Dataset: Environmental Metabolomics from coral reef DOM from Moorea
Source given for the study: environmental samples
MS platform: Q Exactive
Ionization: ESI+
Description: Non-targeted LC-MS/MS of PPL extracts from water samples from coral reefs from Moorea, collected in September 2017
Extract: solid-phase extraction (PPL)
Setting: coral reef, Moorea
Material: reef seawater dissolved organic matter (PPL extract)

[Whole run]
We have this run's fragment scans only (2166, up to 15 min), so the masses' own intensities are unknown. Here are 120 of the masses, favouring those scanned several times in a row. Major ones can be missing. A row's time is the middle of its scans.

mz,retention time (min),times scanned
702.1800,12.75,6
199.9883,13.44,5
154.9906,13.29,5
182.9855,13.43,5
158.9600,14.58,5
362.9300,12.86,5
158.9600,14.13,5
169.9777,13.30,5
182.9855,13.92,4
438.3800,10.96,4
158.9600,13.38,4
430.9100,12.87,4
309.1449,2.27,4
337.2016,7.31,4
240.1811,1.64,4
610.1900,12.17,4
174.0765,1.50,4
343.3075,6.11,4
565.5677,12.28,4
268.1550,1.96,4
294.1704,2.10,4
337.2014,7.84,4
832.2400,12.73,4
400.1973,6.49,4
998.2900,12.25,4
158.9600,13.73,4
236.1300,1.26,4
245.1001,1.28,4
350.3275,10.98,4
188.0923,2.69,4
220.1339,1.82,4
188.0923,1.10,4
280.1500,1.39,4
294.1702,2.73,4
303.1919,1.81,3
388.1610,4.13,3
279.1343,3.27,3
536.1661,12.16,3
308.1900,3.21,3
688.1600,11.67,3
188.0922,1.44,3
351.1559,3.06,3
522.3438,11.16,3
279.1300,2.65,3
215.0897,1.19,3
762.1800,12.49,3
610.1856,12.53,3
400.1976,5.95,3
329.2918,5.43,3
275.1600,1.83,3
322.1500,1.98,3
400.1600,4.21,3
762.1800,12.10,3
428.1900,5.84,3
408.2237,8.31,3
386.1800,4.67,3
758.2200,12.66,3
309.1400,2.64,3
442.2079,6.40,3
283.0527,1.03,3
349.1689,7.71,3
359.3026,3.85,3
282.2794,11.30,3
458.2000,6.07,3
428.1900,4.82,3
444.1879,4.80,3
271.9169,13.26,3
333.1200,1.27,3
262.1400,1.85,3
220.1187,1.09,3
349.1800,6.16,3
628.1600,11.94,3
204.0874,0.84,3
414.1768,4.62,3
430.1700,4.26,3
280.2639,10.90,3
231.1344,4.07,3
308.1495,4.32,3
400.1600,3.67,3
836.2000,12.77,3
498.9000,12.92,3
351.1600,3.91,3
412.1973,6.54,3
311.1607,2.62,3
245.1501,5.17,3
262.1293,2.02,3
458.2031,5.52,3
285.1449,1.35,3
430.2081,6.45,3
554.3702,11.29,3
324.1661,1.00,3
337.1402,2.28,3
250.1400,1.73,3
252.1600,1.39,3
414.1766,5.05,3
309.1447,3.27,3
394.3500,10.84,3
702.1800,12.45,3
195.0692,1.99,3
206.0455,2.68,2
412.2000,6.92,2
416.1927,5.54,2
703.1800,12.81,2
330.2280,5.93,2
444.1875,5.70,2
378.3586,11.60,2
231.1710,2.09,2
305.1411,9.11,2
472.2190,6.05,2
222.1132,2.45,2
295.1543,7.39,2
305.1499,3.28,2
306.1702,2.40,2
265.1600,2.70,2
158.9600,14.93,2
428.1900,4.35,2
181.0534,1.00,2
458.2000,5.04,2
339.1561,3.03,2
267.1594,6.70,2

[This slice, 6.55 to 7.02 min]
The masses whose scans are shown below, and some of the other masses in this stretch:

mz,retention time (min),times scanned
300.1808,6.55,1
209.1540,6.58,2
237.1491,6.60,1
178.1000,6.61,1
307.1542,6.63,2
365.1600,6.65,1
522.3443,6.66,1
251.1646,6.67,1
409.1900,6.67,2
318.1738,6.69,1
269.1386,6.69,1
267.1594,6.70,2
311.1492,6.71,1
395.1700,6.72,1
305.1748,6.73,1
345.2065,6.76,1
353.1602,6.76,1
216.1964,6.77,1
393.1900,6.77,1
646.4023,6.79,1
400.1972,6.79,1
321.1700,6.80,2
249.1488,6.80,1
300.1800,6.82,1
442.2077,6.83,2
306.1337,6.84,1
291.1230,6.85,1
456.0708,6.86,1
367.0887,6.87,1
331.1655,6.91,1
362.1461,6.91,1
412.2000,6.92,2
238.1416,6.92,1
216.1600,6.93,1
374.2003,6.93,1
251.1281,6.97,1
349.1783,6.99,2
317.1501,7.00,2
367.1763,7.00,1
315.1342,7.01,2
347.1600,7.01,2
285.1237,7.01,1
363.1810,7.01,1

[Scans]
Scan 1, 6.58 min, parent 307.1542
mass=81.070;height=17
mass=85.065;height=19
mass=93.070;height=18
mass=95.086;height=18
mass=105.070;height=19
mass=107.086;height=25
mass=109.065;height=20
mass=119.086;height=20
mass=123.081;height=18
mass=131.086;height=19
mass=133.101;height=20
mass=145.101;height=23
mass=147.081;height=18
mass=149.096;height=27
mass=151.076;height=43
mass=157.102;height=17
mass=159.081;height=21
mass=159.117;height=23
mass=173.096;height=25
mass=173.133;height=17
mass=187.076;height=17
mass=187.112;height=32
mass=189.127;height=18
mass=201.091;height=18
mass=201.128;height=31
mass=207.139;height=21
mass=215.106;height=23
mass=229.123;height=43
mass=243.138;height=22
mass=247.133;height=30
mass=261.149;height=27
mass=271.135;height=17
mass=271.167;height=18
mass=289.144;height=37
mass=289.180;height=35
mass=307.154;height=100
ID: Composition C17H23O5+; not identified further. (p = 1.00).
Assigned peaks: 81.070 = C6H9+ | 85.065 = C5H9O+ | 93.070 = C7H9+ | 95.086 = C7H11+ | 105.070 = C8H9+ | 107.086 = C8H11+ | 109.065 = C7H9O+ | 119.086 = C9H11+ | 123.081 = C8H11O+ | 131.086 = C10H11+ | 133.101 = C10H13+ | 145.101 = C11H13+ | 147.081 = C10H11O+ | 149.096 = C10H13O+ | 151.076 = C9H11O2+ | 157.102 = C12H13+ | 159.081 = C11H11O+ | 159.117 = C12H15+ | 173.096 = C12H13O+ | 173.133 = C13H17+ | 187.076 = C12H11O2+ | 187.112 = C13H15O+ | 189.127 = C13H17O+ | 201.091 = C13H13O2+ | 201.128 = C14H17O+ | 207.139 = C13H19O2+ | 229.123 = C15H17O2+ loss of C2H6O3 | 243.138 = C16H19O2+ loss of CH2O2 + H2O | 247.133 = C15H19O3+ loss of C2H4O2 | 261.149 = C16H21O3+ loss of CH2O2 | 289.144 = C17H21O4+ loss of H2O | 307.154 = precursor

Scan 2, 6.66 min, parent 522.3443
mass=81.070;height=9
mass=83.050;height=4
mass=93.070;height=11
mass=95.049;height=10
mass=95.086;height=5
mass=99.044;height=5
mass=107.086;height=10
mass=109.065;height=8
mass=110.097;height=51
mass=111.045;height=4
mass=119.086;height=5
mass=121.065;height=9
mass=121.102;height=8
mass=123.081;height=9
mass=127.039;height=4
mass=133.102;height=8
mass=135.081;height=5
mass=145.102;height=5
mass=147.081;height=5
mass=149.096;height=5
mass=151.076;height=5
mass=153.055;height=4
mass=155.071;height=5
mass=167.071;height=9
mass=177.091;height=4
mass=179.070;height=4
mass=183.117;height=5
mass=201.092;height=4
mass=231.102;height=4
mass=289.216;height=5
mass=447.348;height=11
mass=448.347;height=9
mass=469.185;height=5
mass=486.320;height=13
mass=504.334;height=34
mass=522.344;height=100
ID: Composition C29H48NO7+; not identified further. (p = 1.00).
Assigned peaks: 81.070 = C6H9+ | 83.050 = C5H7O+ | 93.070 = C7H9+ | 95.049 = C6H7O+ | 95.086 = C7H11+ | 99.044 = C5H7O2+ | 107.086 = C8H11+ | 109.065 = C7H9O+ | 110.097 = C7H12N+ | 111.045 = C6H7O2+ | 119.086 = C9H11+ | 121.065 = C8H9O+ | 121.102 = C9H13+ | 123.081 = C8H11O+ | 127.039 = C6H7O3+ | 133.102 = C10H13+ | 135.081 = C9H11O+ | 145.102 = C11H13+ | 147.081 = C10H11O+ | 149.096 = C10H13O+ | 151.076 = C9H11O2+ | 153.055 = C8H9O3+ | 155.071 = C8H11O3+ | 167.071 = C9H11O3+ | 177.091 = C11H13O2+ | 179.070 = C10H11O3+ | 183.117 = C14H15+ | 201.092 = C13H13O2+ | 231.102 = C14H15O3+ | 289.216 = C19H29O2+ | 447.348 = C28H47O4+ loss of CHNO3 | 504.334 = C29H46NO6+ loss of H2O | 522.344 = precursor

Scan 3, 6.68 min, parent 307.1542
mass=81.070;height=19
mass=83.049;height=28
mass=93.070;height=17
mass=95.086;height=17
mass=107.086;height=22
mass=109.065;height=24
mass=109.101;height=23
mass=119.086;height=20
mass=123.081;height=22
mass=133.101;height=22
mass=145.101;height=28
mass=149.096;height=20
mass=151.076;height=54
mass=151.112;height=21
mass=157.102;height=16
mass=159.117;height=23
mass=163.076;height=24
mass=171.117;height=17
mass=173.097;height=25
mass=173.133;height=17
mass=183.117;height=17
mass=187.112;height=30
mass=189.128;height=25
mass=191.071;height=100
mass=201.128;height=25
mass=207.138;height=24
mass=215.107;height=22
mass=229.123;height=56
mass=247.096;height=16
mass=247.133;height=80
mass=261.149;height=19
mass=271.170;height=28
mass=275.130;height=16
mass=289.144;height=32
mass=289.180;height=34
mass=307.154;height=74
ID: Composition C17H23O5+; not identified further. (p = 1.00).
Assigned peaks: 81.070 = C6H9+ | 83.049 = C5H7O+ | 93.070 = C7H9+ | 95.086 = C7H11+ | 107.086 = C8H11+ | 109.065 = C7H9O+ | 109.101 = C8H13+ | 119.086 = C9H11+ | 123.081 = C8H11O+ | 133.101 = C10H13+ | 145.101 = C11H13+ | 149.096 = C10H13O+ | 151.076 = C9H11O2+ | 151.112 = C10H15O+ | 157.102 = C12H13+ | 159.117 = C12H15+ | 163.076 = C10H11O2+ | 171.117 = C13H15+ | 173.097 = C12H13O+ | 173.133 = C13H17+ | 183.117 = C14H15+ | 187.112 = C13H15O+ | 189.128 = C13H17O+ | 191.071 = C11H11O3+ | 201.128 = C14H17O+ | 207.138 = C13H19O2+ | 215.107 = C14H15O2+ loss of C3H8O3 | 229.123 = C15H17O2+ loss of C2H6O3 | 247.133 = C15H19O3+ loss of C2H4O2 | 261.149 = C16H21O3+ loss of CH2O2 | 289.144 = C17H21O4+ loss of H2O | 307.154 = precursor

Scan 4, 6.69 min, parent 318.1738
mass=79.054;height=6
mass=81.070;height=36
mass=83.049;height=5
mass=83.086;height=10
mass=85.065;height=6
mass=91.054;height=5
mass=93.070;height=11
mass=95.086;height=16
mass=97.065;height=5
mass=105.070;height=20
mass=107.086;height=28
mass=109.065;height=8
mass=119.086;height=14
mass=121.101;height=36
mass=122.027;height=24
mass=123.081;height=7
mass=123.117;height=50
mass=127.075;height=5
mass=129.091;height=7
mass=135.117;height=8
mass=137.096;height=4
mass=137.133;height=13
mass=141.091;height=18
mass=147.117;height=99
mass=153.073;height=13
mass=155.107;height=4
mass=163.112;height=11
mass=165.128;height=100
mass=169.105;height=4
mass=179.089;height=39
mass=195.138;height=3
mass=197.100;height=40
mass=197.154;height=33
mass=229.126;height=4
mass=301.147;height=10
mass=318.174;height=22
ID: Ion C15H28NO4S+, likely [M+H]+ of C15H27NO4S; structure open. (p = 0.95).
Assigned peaks: 79.054 = C6H7+ | 81.070 = C6H9+ | 83.049 = C5H7O+ | 83.086 = C6H11+ | 85.065 = C5H9O+ | 91.054 = C7H7+ | 93.070 = C7H9+ | 95.086 = C7H11+ | 97.065 = C6H9O+ | 105.070 = C8H9+ | 107.086 = C8H11+ | 109.065 = C7H9O+ | 119.086 = C9H11+ | 121.101 = C9H13+ | 122.027 = C3H8NO2S+ | 123.081 = C8H11O+ | 123.117 = C9H15+ | 127.075 = C7H11O2+ | 129.091 = C7H13O2+ | 135.117 = C10H15+ | 137.133 = C10H17+ | 141.091 = C8H13O2+ | 147.117 = C11H15+ | 153.073 = C9H13S+ | 155.107 = C9H15O2+ | 163.112 = C11H15O+ | 165.128 = C11H17O+ | 197.100 = C11H17OS+ | 197.154 = C12H21O2+ | 301.147 = C15H25O4S+ loss of NH3 | 318.174 = precursor

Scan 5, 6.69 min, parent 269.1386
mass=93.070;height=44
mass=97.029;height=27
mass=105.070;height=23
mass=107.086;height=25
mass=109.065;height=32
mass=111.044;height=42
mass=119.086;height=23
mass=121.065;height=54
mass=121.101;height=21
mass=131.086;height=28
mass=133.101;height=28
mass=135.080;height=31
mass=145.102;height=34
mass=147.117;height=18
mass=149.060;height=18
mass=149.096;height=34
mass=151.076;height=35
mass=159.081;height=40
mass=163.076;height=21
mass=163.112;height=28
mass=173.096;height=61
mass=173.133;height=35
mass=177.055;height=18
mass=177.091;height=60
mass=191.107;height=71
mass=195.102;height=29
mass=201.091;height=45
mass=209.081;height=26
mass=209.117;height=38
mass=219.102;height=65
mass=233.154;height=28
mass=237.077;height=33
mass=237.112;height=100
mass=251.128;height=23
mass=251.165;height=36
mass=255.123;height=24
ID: Ion C14H21O5+, likely [M+H]+ of C14H20O5; structure open. (p = 0.84).
Assigned peaks: 93.070 = C7H9+ | 97.029 = C5H5O2+ | 105.070 = C8H9+ | 107.086 = C8H11+ | 109.065 = C7H9O+ | 111.044 = C6H7O2+ | 119.086 = C9H11+ | 121.065 = C8H9O+ | 121.101 = C9H13+ | 131.086 = C10H11+ | 133.101 = C10H13+ | 135.080 = C9H11O+ | 145.102 = C11H13+ | 147.117 = C11H15+ | 149.060 = C9H9O2+ | 149.096 = C10H13O+ | 151.076 = C9H11O2+ | 159.081 = C11H11O+ | 163.076 = C10H11O2+ | 163.112 = C11H15O+ | 173.096 = C12H13O+ | 173.133 = C13H17+ loss of CH4O5 | 177.091 = C11H13O2+ loss of C3H8O3 | 191.107 = C12H15O2+ loss of C2H6O3 | 195.102 = C11H15O3+ loss of C3H6O2 | 201.091 = C13H13O2+ | 209.081 = C11H13O4+ loss of C3H8O | 209.117 = C12H17O3+ loss of C2H4O2 | 219.102 = C13H15O3+ | 237.112 = C13H17O4+ loss of CH4O | 251.128 = C14H19O4+ loss of H2O | 255.123 = C13H19O5+ loss of CH2

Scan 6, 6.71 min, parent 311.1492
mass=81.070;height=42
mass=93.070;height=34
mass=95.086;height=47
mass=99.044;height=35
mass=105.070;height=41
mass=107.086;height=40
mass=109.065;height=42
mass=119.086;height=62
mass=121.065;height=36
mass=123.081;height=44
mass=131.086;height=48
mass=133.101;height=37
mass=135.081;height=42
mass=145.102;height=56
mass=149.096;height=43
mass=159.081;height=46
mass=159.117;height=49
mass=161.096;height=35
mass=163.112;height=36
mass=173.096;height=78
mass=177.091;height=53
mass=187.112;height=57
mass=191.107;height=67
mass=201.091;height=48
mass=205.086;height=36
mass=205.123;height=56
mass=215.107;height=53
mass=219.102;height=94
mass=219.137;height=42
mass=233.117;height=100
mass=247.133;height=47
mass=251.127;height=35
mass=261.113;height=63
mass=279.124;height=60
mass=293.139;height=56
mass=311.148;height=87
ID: Ion C16H23O6+, likely [M+H]+ of C16H22O6; structure open. (p = 0.92).
Assigned peaks: 81.070 = C6H9+ | 93.070 = C7H9+ | 95.086 = C7H11+ | 99.044 = C5H7O2+ | 105.070 = C8H9+ | 107.086 = C8H11+ | 109.065 = C7H9O+ | 119.086 = C9H11+ | 121.065 = C8H9O+ | 123.081 = C8H11O+ | 131.086 = C10H11+ | 133.101 = C10H13+ | 135.081 = C9H11O+ | 145.102 = C11H13+ | 149.096 = C10H13O+ | 159.081 = C11H11O+ | 159.117 = C12H15+ | 161.096 = C11H13O+ | 163.112 = C11H15O+ | 173.096 = C12H13O+ | 177.091 = C11H13O2+ | 187.112 = C13H15O+ | 191.107 = C12H15O2+ | 201.091 = C13H13O2+ | 205.086 = C12H13O3+ | 205.123 = C13H17O2+ | 215.107 = C14H15O2+ | 219.102 = C13H15O3+ loss of C3H8O3 | 233.117 = C14H17O3+ loss of C2H6O3 | 247.133 = C15H19O3+ loss of CH2O2 + H2O | 261.113 = C15H17O4+ | 279.124 = C15H19O5+ loss of CH4O | 293.139 = C16H21O5+ loss of H2O | 311.148 = precursor

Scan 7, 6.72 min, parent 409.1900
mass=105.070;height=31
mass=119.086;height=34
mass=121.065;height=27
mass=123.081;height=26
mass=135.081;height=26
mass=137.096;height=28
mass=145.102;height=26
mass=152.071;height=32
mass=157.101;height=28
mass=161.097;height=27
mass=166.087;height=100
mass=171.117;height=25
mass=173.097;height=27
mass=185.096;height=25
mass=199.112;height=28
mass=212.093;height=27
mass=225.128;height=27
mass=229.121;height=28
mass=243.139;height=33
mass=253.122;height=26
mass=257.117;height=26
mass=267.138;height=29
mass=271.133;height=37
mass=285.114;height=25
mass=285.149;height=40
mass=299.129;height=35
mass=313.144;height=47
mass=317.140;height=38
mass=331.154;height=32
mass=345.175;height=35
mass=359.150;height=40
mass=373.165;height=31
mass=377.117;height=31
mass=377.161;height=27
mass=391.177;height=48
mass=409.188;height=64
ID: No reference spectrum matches. No confident formula. Neutral losses: CH2O2 + H2O to 345.175. Low-mass fragments fit 171.117 C13H15+, 166.087 C9H12NO2+, 152.071 C8H10NO2+, 145.102 C11H13+, 137.096 C9H13O+, 135.081 C9H11O+, 123.081 C8H11O+, 121.065 C8H9O+, 119.086 C9H11+, 105.070 C8H9+.

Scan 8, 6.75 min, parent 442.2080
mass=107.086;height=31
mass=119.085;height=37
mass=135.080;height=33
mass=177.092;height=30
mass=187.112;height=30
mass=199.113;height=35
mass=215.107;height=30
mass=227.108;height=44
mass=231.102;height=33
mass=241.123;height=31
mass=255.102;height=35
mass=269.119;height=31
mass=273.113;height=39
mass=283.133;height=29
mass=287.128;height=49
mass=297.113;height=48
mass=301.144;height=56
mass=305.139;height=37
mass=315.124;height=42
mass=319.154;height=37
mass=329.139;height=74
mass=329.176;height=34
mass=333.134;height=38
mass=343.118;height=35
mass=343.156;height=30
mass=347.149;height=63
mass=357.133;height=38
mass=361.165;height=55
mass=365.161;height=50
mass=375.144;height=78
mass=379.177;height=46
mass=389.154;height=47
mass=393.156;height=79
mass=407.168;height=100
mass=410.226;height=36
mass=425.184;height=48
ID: Ion C21H32NO9+, likely [M+NH4]+ of C21H28O9; structure open. (p = 0.96).
Assigned peaks: 107.086 = C8H11+ | 119.085 = C9H11+ | 135.080 = C9H11O+ | 177.092 = C11H13O2+ | 187.112 = C13H15O+ | 199.113 = C14H15O+ | 215.107 = C14H15O2+ | 231.102 = C14H15O3+ | 241.123 = C16H17O2+ | 283.133 = C18H19O3+ | 297.113 = C18H17O4+ | 301.144 = C18H21O4+ | 305.139 = C17H21O5+ | 315.124 = C18H19O5+ | 319.154 = C18H23O5+ | 329.139 = C19H21O5+ | 329.176 = C20H25O4+ | 333.134 = C18H21O6+ | 343.118 = C19H19O6+ | 343.156 = C20H23O5+ | 347.149 = C19H23O6+ | 361.165 = C20H25O6+ | 365.161 = C19H25O7+ loss of C2H7NO2 | 375.144 = C20H23O7+ | 379.177 = C20H27O7+ loss of CH5NO2 | 393.156 = C20H25O8+

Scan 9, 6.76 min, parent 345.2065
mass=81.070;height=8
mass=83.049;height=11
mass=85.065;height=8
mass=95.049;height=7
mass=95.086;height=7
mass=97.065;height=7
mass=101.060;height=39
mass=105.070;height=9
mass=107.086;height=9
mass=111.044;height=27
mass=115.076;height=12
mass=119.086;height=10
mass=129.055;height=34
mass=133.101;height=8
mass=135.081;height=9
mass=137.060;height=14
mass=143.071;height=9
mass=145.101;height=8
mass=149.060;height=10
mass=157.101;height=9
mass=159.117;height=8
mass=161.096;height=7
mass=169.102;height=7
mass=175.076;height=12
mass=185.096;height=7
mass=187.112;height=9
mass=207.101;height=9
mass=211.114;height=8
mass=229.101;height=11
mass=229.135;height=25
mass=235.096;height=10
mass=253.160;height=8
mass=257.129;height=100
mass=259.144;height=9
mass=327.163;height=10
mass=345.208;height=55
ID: Ion C21H29O4+, likely [M+H]+ of C21H28O4; structure open. (p = 0.84).
Ranked candidates for C21H28O4 [M+H]+: Formebolone, CC12C=C(C=O)C(=O)C=C1CCC1C2C(O)CC2(C)C1CCC2(C)O (14%) | something else (86%)
Assigned peaks: 81.070 = C6H9+ | 83.049 = C5H7O+ | 85.065 = C5H9O+ | 95.049 = C6H7O+ | 95.086 = C7H11+ | 97.065 = C6H9O+ | 101.060 = C5H9O2+ | 105.070 = C8H9+ | 107.086 = C8H11+ | 111.044 = C6H7O2+ | 115.076 = C6H11O2+ | 119.086 = C9H11+ | 129.055 = C6H9O3+ | 133.101 = C10H13+ | 135.081 = C9H11O+ | 137.060 = C8H9O2+ | 143.071 = C7H11O3+ | 145.101 = C11H13+ | 149.060 = C9H9O2+ | 157.101 = C12H13+ | 159.117 = C12H15+ | 161.096 = C11H13O+ | 169.102 = C13H13+ | 175.076 = C11H11O2+ | 185.096 = C13H13O+ | 187.112 = C13H15O+ | 207.101 = C12H15O3+ | 229.101 = C18H13+ | 345.208 = precursor

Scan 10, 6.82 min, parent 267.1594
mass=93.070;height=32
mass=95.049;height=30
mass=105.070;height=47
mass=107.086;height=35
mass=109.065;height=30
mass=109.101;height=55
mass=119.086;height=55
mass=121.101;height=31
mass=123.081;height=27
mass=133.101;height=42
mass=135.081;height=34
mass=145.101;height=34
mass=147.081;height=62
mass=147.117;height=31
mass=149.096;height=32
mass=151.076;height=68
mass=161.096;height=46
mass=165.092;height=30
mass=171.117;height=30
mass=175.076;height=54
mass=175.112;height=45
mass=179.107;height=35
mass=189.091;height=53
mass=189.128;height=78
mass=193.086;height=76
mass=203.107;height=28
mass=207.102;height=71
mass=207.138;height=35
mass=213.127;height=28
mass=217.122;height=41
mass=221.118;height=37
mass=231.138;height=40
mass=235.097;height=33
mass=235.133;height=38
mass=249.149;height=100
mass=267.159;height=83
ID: Composition C15H23O4+; not identified further. A better scan would help confirm this. (p = 0.92).
Assigned peaks: 93.070 = C7H9+ | 95.049 = C6H7O+ | 105.070 = C8H9+ | 107.086 = C8H11+ | 109.065 = C7H9O+ | 109.101 = C8H13+ | 119.086 = C9H11+ | 121.101 = C9H13+ | 123.081 = C8H11O+ | 133.101 = C10H13+ | 135.081 = C9H11O+ | 145.101 = C11H13+ | 147.081 = C10H11O+ | 147.117 = C11H15+ | 149.096 = C10H13O+ | 151.076 = C9H11O2+ | 161.096 = C11H13O+ | 165.092 = C10H13O2+ | 171.117 = C13H15+ | 175.112 = C12H15O+ loss of C3H8O3 | 179.107 = C11H15O2+ loss of C4H8O2 | 189.091 = C12H13O2+ | 189.128 = C13H17O+ loss of C2H6O3 | 193.086 = C11H13O3+ loss of C4H10O | 203.107 = C13H15O2+ | 207.102 = C12H15O3+ loss of C3H8O | 207.138 = C13H19O2+ loss of C2H4O2 | 213.127 = C15H17O+ loss of 3 H2O | 217.122 = C14H17O2+ | 221.118 = C13H17O3+ loss of C2H6O | 231.138 = C15H19O2+ loss of 2 H2O | 235.133 = C14H19O3+ loss of CH4O | 249.149 = C15H21O3+ loss of H2O | 267.159 = precursor

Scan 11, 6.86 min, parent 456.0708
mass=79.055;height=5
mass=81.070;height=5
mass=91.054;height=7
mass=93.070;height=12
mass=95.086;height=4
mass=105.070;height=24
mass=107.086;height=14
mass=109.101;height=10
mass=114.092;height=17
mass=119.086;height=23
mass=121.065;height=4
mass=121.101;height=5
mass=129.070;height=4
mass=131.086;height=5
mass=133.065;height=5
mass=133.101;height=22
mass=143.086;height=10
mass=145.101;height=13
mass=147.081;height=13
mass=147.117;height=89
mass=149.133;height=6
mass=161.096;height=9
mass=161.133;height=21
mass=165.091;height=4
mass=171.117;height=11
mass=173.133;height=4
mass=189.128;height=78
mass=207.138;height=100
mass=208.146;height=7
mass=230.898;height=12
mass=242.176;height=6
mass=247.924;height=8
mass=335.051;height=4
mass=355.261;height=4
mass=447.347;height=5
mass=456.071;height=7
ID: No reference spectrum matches. No confident formula. Low-mass fragments fit 171.117 C13H15+, 161.133 C12H17+, 149.133 C11H17+, 147.117 C11H15+, 145.101 C11H13+, 143.086 C11H11+, 133.101 C10H13+, 131.086 C10H11+, 121.101 C9H13+, 119.086 C9H11+, 114.092 C6H12NO+, 109.101 C8H13+, 107.086 C8H11+, 105.070 C8H9+, 93.070 C7H9+, 91.054 C7H7+.

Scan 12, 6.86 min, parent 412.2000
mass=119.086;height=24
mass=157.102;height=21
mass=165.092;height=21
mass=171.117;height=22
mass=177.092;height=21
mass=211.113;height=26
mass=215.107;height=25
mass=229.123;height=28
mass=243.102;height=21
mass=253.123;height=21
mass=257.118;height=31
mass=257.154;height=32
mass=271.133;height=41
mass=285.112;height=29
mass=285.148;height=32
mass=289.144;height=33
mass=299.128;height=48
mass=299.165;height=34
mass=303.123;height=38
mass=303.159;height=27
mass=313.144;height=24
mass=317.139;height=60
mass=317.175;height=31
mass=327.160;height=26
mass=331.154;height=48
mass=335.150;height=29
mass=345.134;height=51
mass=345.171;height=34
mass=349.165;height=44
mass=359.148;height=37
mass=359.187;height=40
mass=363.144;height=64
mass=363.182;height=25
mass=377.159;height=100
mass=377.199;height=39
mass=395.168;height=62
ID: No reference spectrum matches. No confident formula. Low-mass fragments fit 171.117 C13H15+, 165.092 C10H13O2+, 157.102 C12H13+, 119.086 C9H11+.

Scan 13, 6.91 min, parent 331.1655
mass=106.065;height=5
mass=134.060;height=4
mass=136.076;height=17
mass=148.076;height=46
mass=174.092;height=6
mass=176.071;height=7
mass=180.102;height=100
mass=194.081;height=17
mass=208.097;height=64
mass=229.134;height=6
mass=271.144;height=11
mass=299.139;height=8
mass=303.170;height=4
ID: Composition C18H23N2O4+; not identified further. (p = 1.00).
Assigned peaks: 106.065 = C7H8N+ | 136.076 = C8H10NO+ | 148.076 = C9H10NO+ | 174.092 = C11H12NO+ | 176.071 = C10H10NO2+ | 180.102 = C10H14NO2+ | 194.081 = C10H12NO3+ | 208.097 = C11H14NO3+ | 229.134 = C14H17N2O+ | 271.144 = C16H19N2O2+ loss of C2H4O2 | 299.139 = C17H19N2O3+ loss of CH4O | 303.170 = C17H23N2O3+ loss of CO

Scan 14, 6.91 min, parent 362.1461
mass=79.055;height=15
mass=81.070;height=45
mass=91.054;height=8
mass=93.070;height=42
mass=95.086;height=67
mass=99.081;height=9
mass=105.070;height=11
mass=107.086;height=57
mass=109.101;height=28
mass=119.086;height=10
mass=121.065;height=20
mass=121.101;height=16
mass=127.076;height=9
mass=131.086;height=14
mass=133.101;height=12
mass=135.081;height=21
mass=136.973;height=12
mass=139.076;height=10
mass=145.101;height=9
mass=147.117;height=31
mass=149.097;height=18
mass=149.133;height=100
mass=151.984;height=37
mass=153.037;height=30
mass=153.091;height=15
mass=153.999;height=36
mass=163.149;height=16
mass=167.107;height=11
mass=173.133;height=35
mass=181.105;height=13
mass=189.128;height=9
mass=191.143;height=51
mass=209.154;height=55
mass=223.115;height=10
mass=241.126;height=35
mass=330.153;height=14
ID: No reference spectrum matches. Tentative formulas, best first: C16H28NO4S2+ 0.87; C15H24NO9+ 0.09. The first would be C16H27NO4S2 as [M+H]+. Under C16H28NO4S2+: assigned ions: 241.126 C13H21O2S+, 223.115 C13H19OS+, 209.154 C13H21O2+, 191.143 C13H19O+, 189.128 C13H17O+, 181.105 C11H17S+, 173.133 C13H17+, 167.107 C10H15O2+, 163.149 C12H19+, 153.999 C3H8NO2S2+, 153.091 C9H13O2+, 153.037 C8H9OS+, 151.984 C3H6NO2S2+, 149.133 C11H17+, 149.097 C10H13O+, 147.117 C11H15+, 145.101 C11H13+, 139.076 C8H11O2+, 136.973 C3H5O2S2+, 135.081 C9H11O+, 133.101 C10H13+, 131.086 C10H11+, 127.076 C7H11O2+, 121.101 C9H13+, 121.065 C8H9O+, 119.086 C9H11+, 109.101 C8H13+, 107.086 C8H11+, 105.070 C8H9+, 99.081 C6H11O+, 95.086 C7H11+, 93.070 C7H9+, 91.054 C7H7+, 81.070 C6H9+, 79.055 C6H7+.

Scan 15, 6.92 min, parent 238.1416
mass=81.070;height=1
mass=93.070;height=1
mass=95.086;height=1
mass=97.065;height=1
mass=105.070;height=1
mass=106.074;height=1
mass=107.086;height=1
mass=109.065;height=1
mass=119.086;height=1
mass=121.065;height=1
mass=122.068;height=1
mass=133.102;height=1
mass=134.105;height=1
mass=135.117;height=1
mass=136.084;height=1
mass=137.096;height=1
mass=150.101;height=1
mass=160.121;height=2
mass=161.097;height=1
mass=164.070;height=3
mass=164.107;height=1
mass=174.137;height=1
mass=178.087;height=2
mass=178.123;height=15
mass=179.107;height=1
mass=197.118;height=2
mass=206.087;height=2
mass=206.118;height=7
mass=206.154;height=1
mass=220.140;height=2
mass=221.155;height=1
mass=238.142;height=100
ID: Composition C11H21NNaO3+; not identified further. (p = 0.98). Class: Carboxylic acids and derivatives. This ion alone may not settle the call.
Assigned peaks: 81.070 = C6H9+ | 95.086 = C7H11+ | 97.065 = C6H9O+ | 105.070 = C8H9+ | 107.086 = C8H11+ | 109.065 = C7H9O+ | 119.086 = C9H11+ | 133.102 = C10H13+ | 135.117 = C10H15+ | 161.097 = C11H13O+ | 164.107 = C10H14NO+ | 178.123 = C11H16NO+ | 179.107 = C11H15O2+ | 197.118 = C11H17O3+ | 238.142 = precursor

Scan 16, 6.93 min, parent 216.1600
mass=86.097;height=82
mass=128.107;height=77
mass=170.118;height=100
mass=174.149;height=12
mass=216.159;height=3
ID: C11H21NO3, seen as [M+H]+; assigned to Ethyl 3-(N-butylacetamido)propionate, CCCCN(CCC(=O)OCC)C(C)=O. (p = 0.96).
Ranked candidates for C11H21NO3 [M+H]+: Ethyl 3-(N-butylacetamido)propionate, CCCCN(CCC(=O)OCC)C(C)=O (96%) | something else (4%)
Assigned peaks: 86.097 = C5H12N+ | 128.107 = C7H14NO+ (*CN(CCCC)C(C)=O) | 170.118 = C9H16NO2+ loss of C2H6O | 174.149 = C9H20NO2+ loss of C2H2O | 216.159 = precursor

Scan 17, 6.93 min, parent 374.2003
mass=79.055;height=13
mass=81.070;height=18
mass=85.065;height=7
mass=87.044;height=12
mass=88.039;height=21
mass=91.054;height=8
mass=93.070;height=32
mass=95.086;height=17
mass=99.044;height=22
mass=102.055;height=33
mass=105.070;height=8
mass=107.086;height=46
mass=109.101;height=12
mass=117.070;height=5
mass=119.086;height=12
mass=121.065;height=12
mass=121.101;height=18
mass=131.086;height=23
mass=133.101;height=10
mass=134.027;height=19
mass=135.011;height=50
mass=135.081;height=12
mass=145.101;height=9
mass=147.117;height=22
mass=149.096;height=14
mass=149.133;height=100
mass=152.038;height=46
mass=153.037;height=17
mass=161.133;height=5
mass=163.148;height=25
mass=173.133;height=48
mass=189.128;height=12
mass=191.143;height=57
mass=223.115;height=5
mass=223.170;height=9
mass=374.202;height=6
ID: Tentative composition C18H32NO5S+. (p = 0.80).
Assigned peaks: 79.055 = C6H7+ | 81.070 = C6H9+ | 85.065 = C5H9O+ | 87.044 = C4H7O2+ | 88.039 = C3H6NO2+ | 91.054 = C7H7+ | 93.070 = C7H9+ | 95.086 = C7H11+ | 99.044 = C5H7O2+ | 102.055 = C4H8NO2+ | 105.070 = C8H9+ | 107.086 = C8H11+ | 109.101 = C8H13+ | 117.070 = C9H9+ | 119.086 = C9H11+ | 121.065 = C8H9O+ | 121.101 = C9H13+ | 131.086 = C10H11+ | 133.101 = C10H13+ | 134.027 = C4H8NO2S+ | 135.011 = C4H7O3S+ | 135.081 = C9H11O+ | 145.101 = C11H13+ | 147.117 = C11H15+ | 149.096 = C10H13O+ | 149.133 = C11H17+ | 152.038 = C4H10NO3S+ | 153.037 = C8H9OS+ | 161.133 = C12H17+ | 163.148 = C12H19+ | 173.133 = C13H17+ | 189.128 = C13H17O+ | 191.143 = C13H19O+ | 223.115 = C13H19OS+ | 223.170 = C14H23O2+ | 374.202 = precursor

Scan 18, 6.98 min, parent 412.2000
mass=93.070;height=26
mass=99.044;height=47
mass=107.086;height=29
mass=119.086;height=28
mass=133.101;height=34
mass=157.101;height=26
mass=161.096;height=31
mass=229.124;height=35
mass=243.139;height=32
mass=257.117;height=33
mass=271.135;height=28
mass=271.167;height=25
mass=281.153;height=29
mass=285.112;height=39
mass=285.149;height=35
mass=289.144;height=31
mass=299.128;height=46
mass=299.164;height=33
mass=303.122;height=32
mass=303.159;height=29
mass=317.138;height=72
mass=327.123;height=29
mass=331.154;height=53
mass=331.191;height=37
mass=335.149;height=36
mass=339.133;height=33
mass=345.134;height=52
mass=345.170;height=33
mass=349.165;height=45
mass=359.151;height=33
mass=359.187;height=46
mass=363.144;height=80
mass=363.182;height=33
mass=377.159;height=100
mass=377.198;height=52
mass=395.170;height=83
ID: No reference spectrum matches. No confident formula. Low-mass fragments fit 157.101 C12H13+, 133.101 C10H13+, 119.086 C9H11+, 107.086 C8H11+, 99.044 C5H7O2+, 93.070 C7H9+.

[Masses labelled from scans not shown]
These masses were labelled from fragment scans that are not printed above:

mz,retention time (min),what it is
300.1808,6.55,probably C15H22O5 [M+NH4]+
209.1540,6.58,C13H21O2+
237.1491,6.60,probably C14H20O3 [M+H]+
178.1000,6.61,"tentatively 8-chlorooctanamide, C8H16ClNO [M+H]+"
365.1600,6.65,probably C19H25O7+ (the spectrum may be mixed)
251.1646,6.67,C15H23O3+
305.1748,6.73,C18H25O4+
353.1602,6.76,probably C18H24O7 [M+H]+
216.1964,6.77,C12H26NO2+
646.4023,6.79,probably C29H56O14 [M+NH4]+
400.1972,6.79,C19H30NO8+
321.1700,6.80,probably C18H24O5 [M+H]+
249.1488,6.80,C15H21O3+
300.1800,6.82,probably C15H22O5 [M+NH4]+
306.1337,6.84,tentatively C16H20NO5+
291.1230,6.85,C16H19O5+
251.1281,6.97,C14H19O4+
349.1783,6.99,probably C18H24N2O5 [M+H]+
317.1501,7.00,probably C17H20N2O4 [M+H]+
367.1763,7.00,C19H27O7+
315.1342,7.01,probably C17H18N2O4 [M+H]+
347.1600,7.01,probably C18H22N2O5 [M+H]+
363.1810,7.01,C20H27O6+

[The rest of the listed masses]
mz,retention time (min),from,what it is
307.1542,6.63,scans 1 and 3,C17H23O5+
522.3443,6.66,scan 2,C29H48NO7+
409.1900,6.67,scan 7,no label
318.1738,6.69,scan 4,probably C15H27NO4S [M+H]+
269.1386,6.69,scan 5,probably C14H20O5 [M+H]+
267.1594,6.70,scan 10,probably C15H23O4+
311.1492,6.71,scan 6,probably C16H22O6 [M+H]+
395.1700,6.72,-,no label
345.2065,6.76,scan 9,probably C21H28O4 [M+H]+
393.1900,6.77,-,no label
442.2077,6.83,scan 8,probably C21H28O9 [M+NH4]+
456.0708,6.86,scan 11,no label
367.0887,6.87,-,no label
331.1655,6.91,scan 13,C18H23N2O4+
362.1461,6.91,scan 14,no label
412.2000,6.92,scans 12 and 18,no label
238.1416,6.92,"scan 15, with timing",probably [M+Na]+ of the molecule that gives 216.1600 (Ethyl 3-(N-butylacetamido)propionate)
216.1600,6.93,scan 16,"Ethyl 3-(N-butylacetamido)propionate, C11H21NO3 [M+H]+"
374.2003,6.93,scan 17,tentatively C18H32NO5S+
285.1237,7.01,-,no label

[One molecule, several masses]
- At 6.93 min, 2 masses probably come from one molecule, Ethyl 3-(N-butylacetamido)propionate (C11H21NO3): 216.1600 [M+H]+ and 238.1416 [M+Na]+.